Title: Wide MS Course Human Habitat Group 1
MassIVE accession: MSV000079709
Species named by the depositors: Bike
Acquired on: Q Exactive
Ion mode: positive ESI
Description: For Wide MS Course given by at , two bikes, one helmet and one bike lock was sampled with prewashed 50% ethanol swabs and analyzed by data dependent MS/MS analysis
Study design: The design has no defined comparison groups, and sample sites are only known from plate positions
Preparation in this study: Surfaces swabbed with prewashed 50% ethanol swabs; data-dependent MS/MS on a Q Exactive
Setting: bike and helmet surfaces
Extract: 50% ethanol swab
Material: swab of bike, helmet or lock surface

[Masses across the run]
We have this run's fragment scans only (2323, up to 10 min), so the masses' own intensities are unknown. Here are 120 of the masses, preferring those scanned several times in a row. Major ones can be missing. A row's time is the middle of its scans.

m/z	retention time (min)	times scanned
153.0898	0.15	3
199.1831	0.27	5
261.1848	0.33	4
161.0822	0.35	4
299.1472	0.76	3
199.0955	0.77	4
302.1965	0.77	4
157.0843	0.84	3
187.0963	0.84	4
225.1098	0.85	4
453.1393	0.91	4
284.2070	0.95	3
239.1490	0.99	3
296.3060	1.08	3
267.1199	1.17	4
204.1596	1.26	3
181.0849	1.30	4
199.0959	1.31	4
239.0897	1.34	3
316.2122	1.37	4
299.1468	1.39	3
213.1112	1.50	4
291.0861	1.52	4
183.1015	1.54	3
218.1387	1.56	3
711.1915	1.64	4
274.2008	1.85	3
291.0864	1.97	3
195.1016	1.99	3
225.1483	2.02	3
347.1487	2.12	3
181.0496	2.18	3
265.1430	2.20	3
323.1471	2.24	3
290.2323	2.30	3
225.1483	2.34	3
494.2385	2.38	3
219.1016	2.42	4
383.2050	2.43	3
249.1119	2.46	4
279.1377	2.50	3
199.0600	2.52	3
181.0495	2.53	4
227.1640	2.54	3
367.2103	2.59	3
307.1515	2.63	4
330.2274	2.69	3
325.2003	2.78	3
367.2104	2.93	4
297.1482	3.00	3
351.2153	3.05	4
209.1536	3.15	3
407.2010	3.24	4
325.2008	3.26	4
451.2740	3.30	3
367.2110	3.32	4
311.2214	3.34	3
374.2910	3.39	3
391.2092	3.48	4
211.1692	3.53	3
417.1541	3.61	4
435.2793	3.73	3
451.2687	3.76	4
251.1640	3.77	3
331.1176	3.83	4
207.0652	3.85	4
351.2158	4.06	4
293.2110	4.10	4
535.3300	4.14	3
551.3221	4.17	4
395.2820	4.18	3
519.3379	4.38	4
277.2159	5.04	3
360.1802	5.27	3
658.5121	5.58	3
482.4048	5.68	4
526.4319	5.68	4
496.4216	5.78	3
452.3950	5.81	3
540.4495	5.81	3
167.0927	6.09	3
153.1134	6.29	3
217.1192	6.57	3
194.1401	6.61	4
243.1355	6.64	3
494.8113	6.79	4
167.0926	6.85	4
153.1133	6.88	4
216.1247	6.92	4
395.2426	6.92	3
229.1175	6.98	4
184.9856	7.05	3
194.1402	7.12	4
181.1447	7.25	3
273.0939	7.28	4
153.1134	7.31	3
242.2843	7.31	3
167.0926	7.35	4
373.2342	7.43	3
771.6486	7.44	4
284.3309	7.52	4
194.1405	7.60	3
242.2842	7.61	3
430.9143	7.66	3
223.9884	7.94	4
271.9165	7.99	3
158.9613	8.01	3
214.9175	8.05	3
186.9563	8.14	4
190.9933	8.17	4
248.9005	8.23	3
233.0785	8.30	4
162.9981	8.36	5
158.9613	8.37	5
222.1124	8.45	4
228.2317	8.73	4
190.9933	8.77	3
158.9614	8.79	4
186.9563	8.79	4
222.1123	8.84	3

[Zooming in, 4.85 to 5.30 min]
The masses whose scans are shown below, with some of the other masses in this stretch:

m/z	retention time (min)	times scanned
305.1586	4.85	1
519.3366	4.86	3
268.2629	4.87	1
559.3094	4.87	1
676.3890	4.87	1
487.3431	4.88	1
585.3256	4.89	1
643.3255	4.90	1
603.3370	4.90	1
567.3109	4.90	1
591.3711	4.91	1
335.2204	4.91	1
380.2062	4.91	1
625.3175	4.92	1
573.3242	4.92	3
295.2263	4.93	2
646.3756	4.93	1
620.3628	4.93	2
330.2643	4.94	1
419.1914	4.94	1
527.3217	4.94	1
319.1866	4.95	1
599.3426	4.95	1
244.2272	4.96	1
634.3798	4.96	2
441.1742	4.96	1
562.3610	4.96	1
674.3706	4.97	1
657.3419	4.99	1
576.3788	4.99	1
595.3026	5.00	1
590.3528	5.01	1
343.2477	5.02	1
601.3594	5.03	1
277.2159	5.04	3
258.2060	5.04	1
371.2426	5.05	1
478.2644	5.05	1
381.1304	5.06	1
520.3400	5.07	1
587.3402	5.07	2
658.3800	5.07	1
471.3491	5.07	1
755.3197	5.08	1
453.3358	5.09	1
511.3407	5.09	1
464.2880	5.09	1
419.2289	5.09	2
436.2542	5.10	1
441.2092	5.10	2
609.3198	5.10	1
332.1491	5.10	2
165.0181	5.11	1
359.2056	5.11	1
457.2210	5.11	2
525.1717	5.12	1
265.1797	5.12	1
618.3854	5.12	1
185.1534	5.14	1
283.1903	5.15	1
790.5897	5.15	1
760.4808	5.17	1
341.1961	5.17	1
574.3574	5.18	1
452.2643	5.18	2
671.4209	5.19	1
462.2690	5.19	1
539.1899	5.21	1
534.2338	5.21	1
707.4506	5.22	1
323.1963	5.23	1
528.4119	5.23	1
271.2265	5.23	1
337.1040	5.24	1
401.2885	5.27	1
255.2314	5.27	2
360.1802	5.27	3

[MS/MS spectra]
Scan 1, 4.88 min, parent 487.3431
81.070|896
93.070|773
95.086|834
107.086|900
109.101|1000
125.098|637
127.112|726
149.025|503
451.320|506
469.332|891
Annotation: Ion formula probably C30H47O5+. This scan alone may not settle the call. Estimated probability 0.59.
Fragment ions:
469.332 C30H45O4+ (H2O lost)
451.320 C30H43O3+ (2 H2O lost)
127.112 C8H15O+
109.101 C8H13+
107.086 C8H11+
95.086 C7H11+
93.070 C7H9+
81.070 C6H9+

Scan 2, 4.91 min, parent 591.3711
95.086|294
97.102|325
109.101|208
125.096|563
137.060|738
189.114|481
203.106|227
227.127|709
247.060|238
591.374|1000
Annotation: By mass alone: 109.101 C8H13+, 97.102 C7H13+, 95.086 C7H11+. Formula: undetermined. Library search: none.

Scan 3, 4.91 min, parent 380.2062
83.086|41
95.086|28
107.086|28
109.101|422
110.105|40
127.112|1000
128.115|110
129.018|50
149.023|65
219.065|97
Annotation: Likely formula C20H26O6 ([M+NH4]+, ion C20H30NO6+). Estimated probability 0.86. Likely class: Benzene and substituted derivatives.
Fragment ions:
219.065 C12H11O4+
149.023 C8H5O3+
129.018 C5H5O4+
127.112 C8H15O+
109.101 C8H13+
83.086 C6H11+

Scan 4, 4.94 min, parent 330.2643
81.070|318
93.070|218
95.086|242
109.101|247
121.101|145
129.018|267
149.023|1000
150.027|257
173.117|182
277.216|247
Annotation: Likely formula C18H32O4 ([M+NH4]+, ion C18H36NO4+). Estimated probability 0.97.
Fragment ions:
277.216 C18H29O2+ (2 H2O + NH3 lost)
173.117 C9H17O3+
129.018 C5H5O4+
109.101 C8H13+
95.086 C7H11+
93.070 C7H9+
81.070 C6H9+

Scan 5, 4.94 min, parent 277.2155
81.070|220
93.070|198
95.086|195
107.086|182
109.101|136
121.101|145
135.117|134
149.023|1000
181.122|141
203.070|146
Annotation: Composition C18H29O2+; not identified further. Estimated probability 1.00.
Fragment ions:
181.122 C11H17O2+ (C7H12 lost)
135.117 C10H15+
109.101 C8H13+
107.086 C8H11+
95.086 C7H11+
93.070 C7H9+
81.070 C6H9+

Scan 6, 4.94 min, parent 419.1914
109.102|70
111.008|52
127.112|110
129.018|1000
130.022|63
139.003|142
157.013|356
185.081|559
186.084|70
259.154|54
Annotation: Best formula C19H30O10 as [M+H]+; not identified further.
Fragment ions:
259.154 C13H23O5+
185.081 C9H13O4+
157.013 C6H5O5+
129.018 C5H5O4+
127.112 C8H15O+
111.008 C5H3O3+
109.102 C8H13+

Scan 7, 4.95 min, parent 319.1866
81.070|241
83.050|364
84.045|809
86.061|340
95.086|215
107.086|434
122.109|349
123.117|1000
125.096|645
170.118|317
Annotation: Likely formula C14H23NO6 ([M+NH4]+, ion C14H27N2O6+). Another ion of the same compound would help confirm this. Estimated probability 0.83.
Fragment ions:
170.118 C9H16NO2+
123.117 C9H15+
107.086 C8H11+
95.086 C7H11+
86.061 C4H8NO+
84.045 C4H6NO+
83.050 C5H7O+
81.070 C6H9+

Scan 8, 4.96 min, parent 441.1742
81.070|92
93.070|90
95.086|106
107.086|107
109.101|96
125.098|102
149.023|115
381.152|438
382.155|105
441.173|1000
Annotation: Appears at about the same time as scan 6, and together they fit one molecule, C19H30O10, as [M+H]+ there and [M+Na]+ here. Without that clue: By mass alone: 109.101 C8H13+, 107.086 C8H11+, 95.086 C7H11+, 93.070 C7H9+, 81.070 C6H9+. Formula: undetermined. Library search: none.

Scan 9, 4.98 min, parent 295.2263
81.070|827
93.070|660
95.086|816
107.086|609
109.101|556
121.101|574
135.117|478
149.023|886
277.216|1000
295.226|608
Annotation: Appears at about the same time as scan 4, and the two masses fit one molecule, C18H32O4, as [M+NH4]+ there and [M+H-H2O]+ here. So this ion is probably C18H31O3+.
Fragment ions:
295.226 C18H31O3+ precursor
277.216 C18H29O2+ (H2O lost)
135.117 C10H15+
109.101 C8H13+
107.086 C8H11+
95.086 C7H11+
93.070 C7H9+
81.070 C6H9+

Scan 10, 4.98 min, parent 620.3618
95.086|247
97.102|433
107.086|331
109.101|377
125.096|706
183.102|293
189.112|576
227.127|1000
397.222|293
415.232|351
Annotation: Ion formula probably C30H54NO12+.
Fragment ions:
415.232 C21H35O8+
397.222 C21H33O7+
227.127 C12H19O4+
189.112 C9H17O4+
183.102 C10H15O3+
109.101 C8H13+
107.086 C8H11+
97.102 C7H13+
95.086 C7H11+

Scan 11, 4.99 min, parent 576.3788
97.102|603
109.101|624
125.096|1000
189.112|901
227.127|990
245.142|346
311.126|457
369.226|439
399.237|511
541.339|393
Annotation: Ion formula probably C26H58NO10S+. The call may need more than this one scan. Estimated probability 0.57.
Fragment ions:
541.339 C26H53O9S+ (H2O + NH3 lost)
245.142 C15H19NO2+•
227.127 C12H19O4+
189.112 C9H17O4+
109.101 C8H13+
97.102 C7H13+

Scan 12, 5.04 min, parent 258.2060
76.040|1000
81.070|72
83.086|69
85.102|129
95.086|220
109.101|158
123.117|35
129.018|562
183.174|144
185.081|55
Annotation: [M+H]+ of C14H27NO3; probably N-Lauroylglycine, CCCCCCCCCCCC(=O)NCC(=O)O or a near isomer. Estimated probability 0.86. Likely class: Carboxylic acids and derivatives.
Fragment ions:
183.174 C12H23O+ (C2H5NO2 lost)
109.101 C8H13+
95.086 C7H11+
85.102 C6H13+
83.086 C6H11+
81.070 C6H9+
76.040 C2H6NO2+

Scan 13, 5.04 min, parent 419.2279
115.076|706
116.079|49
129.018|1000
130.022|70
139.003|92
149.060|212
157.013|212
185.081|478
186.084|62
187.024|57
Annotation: Tentatively CCCCOC(=O)COC(=O)CC(O)(CC(=O)OCCCC)C(=O)OCCCC or a related isomer (C20H34O9, [M+H]+). Estimated probability 0.50. Likely class: Carboxylic acids and derivatives.
Fragment ions:
187.024 C7H7O6+
185.081 C9H13O4+
157.013 C6H5O5+
149.060 C9H9O2+
129.018 C5H5O4+
115.076 C6H11O2+
Possible structures for C20H34O9 [M+H]+ (probability):
10% CCCCOC(=O)COC(=O)CC(O)(CC(=O)OCCCC)C(=O)OCCCC
6% CCCCOC(=O)COC(=O)C(O)(CC(=O)OCCCC)CC(=O)OCCCC
84% other

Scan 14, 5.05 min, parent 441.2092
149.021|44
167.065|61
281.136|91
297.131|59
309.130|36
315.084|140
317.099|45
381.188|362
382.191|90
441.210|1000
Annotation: Comes out with scan 13, and together they fit one molecule, C20H34O9, as [M+H]+ there and [M+Na]+ here. So this ion is probably C20H34NaO9+.
Fragment ions:
441.210 C20H34NaO9+ precursor
381.188 C18H30NaO7+ (C2H4O2 lost)
309.130 C14H22NaO6+
297.131 C13H22NaO6+
281.136 C13H22NaO5+
149.021 C6H6NaO3+

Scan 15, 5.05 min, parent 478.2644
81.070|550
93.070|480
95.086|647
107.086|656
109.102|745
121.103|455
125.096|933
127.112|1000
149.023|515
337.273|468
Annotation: Ranked ion formulas (unconfirmed): C22H40NO10+, score 0.80. Top candidate: [M+NH4]+ of C22H36O10. If C22H40NO10+: peaks explained: 337.273 C21H37O3+, 149.023 C8H5O3+, 127.112 C8H15O+, 109.102 C8H13+, 107.086 C8H11+, 95.086 C7H11+, 93.070 C7H9+, 81.070 C6H9+. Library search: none.

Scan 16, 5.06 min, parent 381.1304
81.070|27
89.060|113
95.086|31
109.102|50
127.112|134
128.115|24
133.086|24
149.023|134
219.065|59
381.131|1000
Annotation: Tentatively Triethylene glycol dibenzoate, O=C(OCCOCCOCCOC(=O)c1ccccc1)c1ccccc1 (C20H22O6, [M+Na]+). Another ion of the same compound would help confirm this. Estimated probability 0.68.
Fragment ions:
381.131 C20H22NaO6+ precursor
219.065 C12H11O4+
149.023 C8H5O3+
133.086 C6H13O3+
127.112 C8H15O+
109.102 C8H13+
95.086 C7H11+
89.060 C4H9O2+
81.070 C6H9+

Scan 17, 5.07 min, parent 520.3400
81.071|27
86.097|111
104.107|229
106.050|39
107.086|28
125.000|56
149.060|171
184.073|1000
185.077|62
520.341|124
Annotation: lysophosphatidylcholine; LPC 18:2; C26H50NO7P; [M+H]+.
Fragment ions:
520.341 C26H51NO7P+ precursor
184.073 C5H15NO4P+
149.060 C9H9O2+
125.000 C2H6O4P+
104.107 C5H14NO+
86.097 C5H12N+

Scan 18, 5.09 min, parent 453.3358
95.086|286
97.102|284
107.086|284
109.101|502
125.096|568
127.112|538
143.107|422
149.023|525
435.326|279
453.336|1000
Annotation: Composition C30H45O3+; not identified further. Estimated probability 1.00.
Fragment ions:
453.336 C30H45O3+ precursor
435.326 C30H43O2+ (H2O lost)
149.023 C8H5O3+
143.107 C8H15O2+
127.112 C8H15O+
109.101 C8H13+
107.086 C8H11+
97.102 C7H13+
95.086 C7H11+

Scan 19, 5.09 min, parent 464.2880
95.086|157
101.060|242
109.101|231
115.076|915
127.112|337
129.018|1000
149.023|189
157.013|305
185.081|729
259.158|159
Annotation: Likely formula C22H38O9 ([M+NH4]+, ion C22H42NO9+). Estimated probability 0.90.
Fragment ions:
185.081 C9H13O4+
157.013 C6H5O5+
149.023 C8H5O3+
129.018 C5H5O4+
127.112 C8H15O+
115.076 C6H11O2+
109.101 C8H13+
101.060 C5H9O2+
95.086 C7H11+

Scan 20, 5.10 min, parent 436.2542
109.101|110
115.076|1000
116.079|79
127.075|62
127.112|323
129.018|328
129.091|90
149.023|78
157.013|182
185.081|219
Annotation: Comes out with scan 13, and together they fit one molecule, C20H34O9, as [M+H]+ there and [M+NH4]+ here. Tentatively CCCCOC(=O)COC(=O)CC(O)(CC(=O)OCCCC)C(=O)OCCCC or a related isomer (C20H34O9, [M+NH4]+). Estimated probability 0.51. Likely class: Carboxylic acids and derivatives.
Fragment ions:
185.081 C9H13O4+
157.013 C6H5O5+
149.023 C8H5O3+
129.091 C7H13O2+
129.018 C5H5O4+
127.112 C8H15O+
127.075 C7H11O2+
115.076 C6H11O2+
109.101 C8H13+

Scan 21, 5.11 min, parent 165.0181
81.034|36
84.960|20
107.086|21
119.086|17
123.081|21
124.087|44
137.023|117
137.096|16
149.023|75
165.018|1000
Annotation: Likely formula C8H4O4 ([M+H]+, ion C8H5O4+).

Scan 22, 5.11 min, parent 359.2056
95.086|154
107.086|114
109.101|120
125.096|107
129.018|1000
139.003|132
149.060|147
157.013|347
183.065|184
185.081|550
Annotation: Ion formula probably C18H31O7+. Estimated probability 0.58.
Fragment ions:
185.081 C9H13O4+
183.065 C9H11O4+
157.013 C6H5O5+
149.060 C9H9O2+
129.018 C5H5O4+
109.101 C8H13+
107.086 C8H11+
95.086 C7H11+

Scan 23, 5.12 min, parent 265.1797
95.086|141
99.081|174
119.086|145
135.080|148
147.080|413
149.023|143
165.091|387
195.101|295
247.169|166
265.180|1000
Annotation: Composition C16H25O3+; not identified further. Estimated probability 1.00.
Fragment ions:
265.180 C16H25O3+ precursor
247.169 C16H23O2+ (H2O lost)
195.101 C11H15O3+ (C5H10 lost)
165.091 C10H13O2+
147.080 C10H11O+
119.086 C9H11+
99.081 C6H11O+
95.086 C7H11+

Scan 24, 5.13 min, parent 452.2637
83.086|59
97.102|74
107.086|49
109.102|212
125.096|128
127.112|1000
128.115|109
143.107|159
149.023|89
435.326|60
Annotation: Likely formula C24H34O7 ([M+NH4]+, ion C24H38NO7+). Another ion of the same compound would help confirm this. Estimated probability 0.73.
Fragment ions:
149.023 C8H5O3+
143.107 C8H15O2+
127.112 C8H15O+
109.102 C8H13+
107.086 C8H11+
97.102 C7H13+
83.086 C6H11+

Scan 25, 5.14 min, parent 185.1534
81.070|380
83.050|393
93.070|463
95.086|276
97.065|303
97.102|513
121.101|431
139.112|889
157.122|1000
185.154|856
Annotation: Composition C11H21O2+; not identified further. Estimated probability 0.99.
Fragment ions:
185.154 C11H21O2+ precursor
157.122 C9H17O2+ (C2H4 lost)
139.112 C9H15O+ (C2H6O lost)
97.102 C7H13+ (C4H8O2 lost)
97.065 C6H9O+ (C5H12O lost)
95.086 C7H11+ (C4H10O2 lost)
93.070 C7H9+
83.050 C5H7O+
81.070 C6H9+

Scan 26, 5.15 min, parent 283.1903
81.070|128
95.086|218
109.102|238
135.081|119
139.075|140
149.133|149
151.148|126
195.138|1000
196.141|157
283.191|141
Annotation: Likely formula C16H26O4 ([M+H]+, ion C16H27O4+). Estimated probability 0.92.
Fragment ions:
283.191 C16H27O4+ precursor
195.138 C12H19O2+ (C4H8O2 lost)
151.148 C11H19+
149.133 C11H17+
139.075 C8H11O2+
109.102 C8H13+
95.086 C7H11+
81.070 C6H9+

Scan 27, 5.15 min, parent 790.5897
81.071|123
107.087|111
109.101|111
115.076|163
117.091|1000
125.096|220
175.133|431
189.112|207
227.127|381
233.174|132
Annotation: Tentatively CC(O)COC(C)COC(C)COC(C)COC(C)COC(C)COC(C)COC(C)COC(C)COC(C)COC(C)COC(C)COC(C)CO (C39H80O14, [M+NH4]+). Estimated probability 0.67. Likely class: Organooxygen compounds. This scan alone may not settle the call.
Fragment ions:
233.174 C12H25O4+
227.127 C12H19O4+
189.112 C9H17O4+
175.133 C9H19O3+
117.091 C6H13O2+
115.076 C6H11O2+
109.101 C8H13+
Possible structures for C39H80O14 [M+NH4]+ (probability):
67% CC(O)COC(C)COC(C)COC(C)COC(C)COC(C)COC(C)COC(C)COC(C)COC(C)COC(C)COC(C)COC(C)CO
33% other

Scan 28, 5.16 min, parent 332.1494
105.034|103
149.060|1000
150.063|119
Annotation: Best structure, with high confidence: Diethylene glycol dibenzoate, O=C(OCCOCCOC(=O)c1ccccc1)c1ccccc1 (C18H18O5, [M+NH4]+). Estimated probability 0.97. Likely class: Benzene and substituted derivatives.
Fragment ions:
149.060 C9H9O2+ (piece *CCOC(=O)c1ccccc1)
105.034 C7H5O+ benzoyl
Possible structures for C18H18O5 [M+NH4]+ (probability):
97% Diethylene glycol dibenzoate, O=C(OCCOCCOC(=O)c1ccccc1)c1ccccc1
3% other

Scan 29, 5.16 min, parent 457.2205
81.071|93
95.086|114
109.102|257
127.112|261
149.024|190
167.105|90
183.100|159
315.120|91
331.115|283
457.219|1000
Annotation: Elutes with scan 24, and the two masses fit one molecule, C24H34O7, as [M+NH4]+ there and [M+Na]+ here. So this ion is probably C24H34NaO7+.
Fragment ions:
457.219 C24H34NaO7+ precursor
331.115 C16H20NaO6+
315.120 C16H20NaO5+
183.100 C8H16NaO3+
167.105 C8H16NaO2+
149.024 C8H5O3+
127.112 C8H15O+
109.102 C8H13+
95.086 C7H11+
81.071 C6H9+

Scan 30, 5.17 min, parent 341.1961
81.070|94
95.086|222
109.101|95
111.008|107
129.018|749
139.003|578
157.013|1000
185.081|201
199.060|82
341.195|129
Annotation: Ion formula probably C18H29O6+. Estimated probability 0.65.
Fragment ions:
341.195 C18H29O6+ precursor
199.060 C9H11O5+
185.081 C9H13O4+
157.013 C6H5O5+
129.018 C5H5O4+
111.008 C5H3O3+
109.101 C8H13+
95.086 C7H11+
81.070 C6H9+

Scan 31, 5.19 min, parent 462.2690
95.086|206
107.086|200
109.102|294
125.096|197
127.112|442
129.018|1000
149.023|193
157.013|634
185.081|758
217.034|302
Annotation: Ion formula probably C22H40NO9+. Estimated probability 0.65.
Fragment ions:
217.034 C8H9O7+
185.081 C9H13O4+
157.013 C6H5O5+
149.023 C8H5O3+
129.018 C5H5O4+
127.112 C8H15O+
109.102 C8H13+
107.086 C8H11+
95.086 C7H11+

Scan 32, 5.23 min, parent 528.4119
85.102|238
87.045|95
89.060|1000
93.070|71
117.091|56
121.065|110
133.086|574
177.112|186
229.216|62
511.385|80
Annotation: Likely formula C26H54O9 ([M+NH4]+, ion C26H58NO9+). Estimated probability 0.98. Likely class: Organooxygen compounds.
Fragment ions:
511.385 C26H55O9+ (NH3 lost)
229.216 C14H29O2+
177.112 C8H17O4+
133.086 C6H13O3+
121.065 C8H9O+
117.091 C6H13O2+
93.070 C7H9+
89.060 C4H9O2+
87.045 C4H7O2+
85.102 C6H13+
Possible structures for C26H54O9 [M+NH4]+ (probability):
46% CCCCCCCCCCOCCOCCOCCOCCOCCOCCOCCOCCO
5% CC(C)CCCCCCCOCCOCCOCCOCCOCCOCCOCCOCCO
49% other

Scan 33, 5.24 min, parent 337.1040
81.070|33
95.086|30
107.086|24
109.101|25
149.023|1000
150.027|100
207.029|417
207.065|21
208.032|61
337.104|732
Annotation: Likely formula C18H18O5 ([M+Na]+, ion C18H18NaO5+). This scan alone may not settle the call. Estimated probability 0.75.
Fragment ions:
337.104 C18H18NaO5+ precursor
207.029 C10H7O5+
149.023 C8H5O3+

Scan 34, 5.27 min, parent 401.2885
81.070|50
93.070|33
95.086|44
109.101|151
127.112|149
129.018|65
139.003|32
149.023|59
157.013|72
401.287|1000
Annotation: By mass alone: 129.018 C5H5O4+, 127.112 C8H15O+, 109.101 C8H13+, 95.086 C7H11+, 93.070 C7H9+, 81.070 C6H9+. Formula: undetermined. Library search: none.

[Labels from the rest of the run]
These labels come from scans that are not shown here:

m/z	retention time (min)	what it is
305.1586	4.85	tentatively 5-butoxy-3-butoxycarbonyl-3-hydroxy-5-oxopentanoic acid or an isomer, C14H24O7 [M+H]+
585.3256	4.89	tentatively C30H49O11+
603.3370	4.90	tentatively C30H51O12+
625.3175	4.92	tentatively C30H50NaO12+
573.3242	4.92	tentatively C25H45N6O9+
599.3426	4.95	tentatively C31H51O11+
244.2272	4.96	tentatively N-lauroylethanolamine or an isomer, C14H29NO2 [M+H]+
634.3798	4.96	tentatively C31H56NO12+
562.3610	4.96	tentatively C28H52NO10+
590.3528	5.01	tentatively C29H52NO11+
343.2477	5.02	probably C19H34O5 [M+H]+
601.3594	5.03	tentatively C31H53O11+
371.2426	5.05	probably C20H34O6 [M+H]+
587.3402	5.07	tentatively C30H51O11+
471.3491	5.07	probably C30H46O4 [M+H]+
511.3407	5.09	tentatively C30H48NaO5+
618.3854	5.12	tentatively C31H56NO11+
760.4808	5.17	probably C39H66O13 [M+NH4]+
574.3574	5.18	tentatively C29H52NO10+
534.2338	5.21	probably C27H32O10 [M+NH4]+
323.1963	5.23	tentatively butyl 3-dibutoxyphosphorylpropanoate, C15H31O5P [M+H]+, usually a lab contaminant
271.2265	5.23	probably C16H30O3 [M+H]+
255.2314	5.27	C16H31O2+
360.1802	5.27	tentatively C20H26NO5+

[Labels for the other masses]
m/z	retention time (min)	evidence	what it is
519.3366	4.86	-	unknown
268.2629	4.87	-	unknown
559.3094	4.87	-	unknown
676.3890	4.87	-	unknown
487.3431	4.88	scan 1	tentatively C30H47O5+
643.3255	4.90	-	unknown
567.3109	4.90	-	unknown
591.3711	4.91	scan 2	unknown
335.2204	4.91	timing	probably [M+Na]+ of the molecule that gives 330.2643 (C18H32O4)
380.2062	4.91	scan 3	probably C20H26O6 [M+NH4]+
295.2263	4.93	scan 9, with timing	probably [M+H-H2O]+ of the molecule that gives 330.2643 (C18H32O4)
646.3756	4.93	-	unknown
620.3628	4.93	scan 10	tentatively C30H54NO12+
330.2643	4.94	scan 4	probably C18H32O4 [M+NH4]+
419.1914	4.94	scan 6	probably C19H30O10 [M+H]+
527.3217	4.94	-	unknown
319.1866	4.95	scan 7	probably C14H23NO6 [M+NH4]+
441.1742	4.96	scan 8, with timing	probably [M+Na]+ of the molecule that gives 419.1914 (C19H30O10)
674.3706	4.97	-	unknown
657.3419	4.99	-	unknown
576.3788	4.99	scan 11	tentatively C26H58NO10S+
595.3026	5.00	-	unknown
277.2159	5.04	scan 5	C18H29O2+
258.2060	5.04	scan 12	likely N-Lauroylglycine or an isomer, C14H27NO3 [M+H]+
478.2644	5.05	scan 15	unknown
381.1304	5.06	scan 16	tentatively Triethylene glycol dibenzoate, C20H22O6 [M+Na]+, usually a lab contaminant
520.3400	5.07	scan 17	LPC 18:2, C26H50NO7P [M+H]+
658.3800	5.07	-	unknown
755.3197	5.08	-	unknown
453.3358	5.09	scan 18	C30H45O3+
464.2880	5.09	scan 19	probably C22H38O9 [M+NH4]+
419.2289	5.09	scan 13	tentatively CCCCOC(=O)COC(=O)CC(O)(CC(=O)OCCCC)C(=O)OCCCC or an isomer, C20H34O9 [M+H]+, usually a lab contaminant
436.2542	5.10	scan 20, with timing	probably [M+NH4]+ of the molecule that gives 419.2289 (C20H34O9), usually a lab contaminant
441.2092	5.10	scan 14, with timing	probably [M+Na]+ of the molecule that gives 419.2289 (C20H34O9), usually a lab contaminant
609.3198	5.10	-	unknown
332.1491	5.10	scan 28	Diethylene glycol dibenzoate, C18H18O5 [M+NH4]+, usually a lab contaminant
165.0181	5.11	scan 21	probably C8H4O4 [M+H]+
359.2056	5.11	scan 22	tentatively C18H31O7+
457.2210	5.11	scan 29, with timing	probably [M+Na]+ of the molecule that gives 452.2643 (C24H34O7)
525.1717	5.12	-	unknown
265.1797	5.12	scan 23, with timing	probably [M+H-H2O]+ of the molecule that gives 283.1903 (C16H26O4)
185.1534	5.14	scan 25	C11H21O2+
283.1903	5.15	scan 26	probably C16H26O4 [M+H]+
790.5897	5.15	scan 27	tentatively CC(O)COC(C)COC(C)COC(C)COC(C)COC(C)COC(C)COC(C)COC(C)COC(C)COC(C)COC(C)COC(C)CO, C39H80O14 [M+NH4]+, usually a lab contaminant
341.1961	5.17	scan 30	tentatively C18H29O6+
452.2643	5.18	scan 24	probably C24H34O7 [M+NH4]+
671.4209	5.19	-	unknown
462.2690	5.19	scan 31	tentatively C22H40NO9+
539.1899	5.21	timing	probably [M+Na]+ of the molecule that gives 534.2338 (C27H32O10)
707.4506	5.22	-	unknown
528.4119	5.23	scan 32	probably C26H54O9 [M+NH4]+
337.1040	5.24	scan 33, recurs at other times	probably C18H18O5 [M+Na]+ (perhaps background, or a peak's tail)
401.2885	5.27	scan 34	unknown

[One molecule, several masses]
- At 4.94 min, 3 masses probably come from one molecule, C18H32O4: 330.2643 [M+NH4]+, 335.2204 [M+Na]+ and 295.2263 [M+H-H2O]+.
- At 4.94 min, 2 masses probably come from one molecule, C19H30O10: 419.1914 [M+H]+ and 441.1742 [M+Na]+.
- At 5.09 min, 3 masses probably come from one molecule, tentatively CCCCOC(=O)COC(=O)CC(O)(CC(=O)OCCCC)C(=O)OCCCC or an isomer (C20H34O9), usually a lab contaminant: 419.2289 [M+H]+, 441.2092 [M+Na]+ and 436.2542 [M+NH4]+.
- At 5.15 min, 2 masses probably come from one molecule, C16H26O4: 283.1903 [M+H]+ and 265.1797 [M+H-H2O]+.
- At 5.18 min, 2 masses probably come from one molecule, C24H34O7: 452.2643 [M+NH4]+ and 457.2210 [M+Na]+.
- At 5.21 min, 2 masses probably come from one molecule, C27H32O10: 534.2338 [M+NH4]+ and 539.1899 [M+Na]+.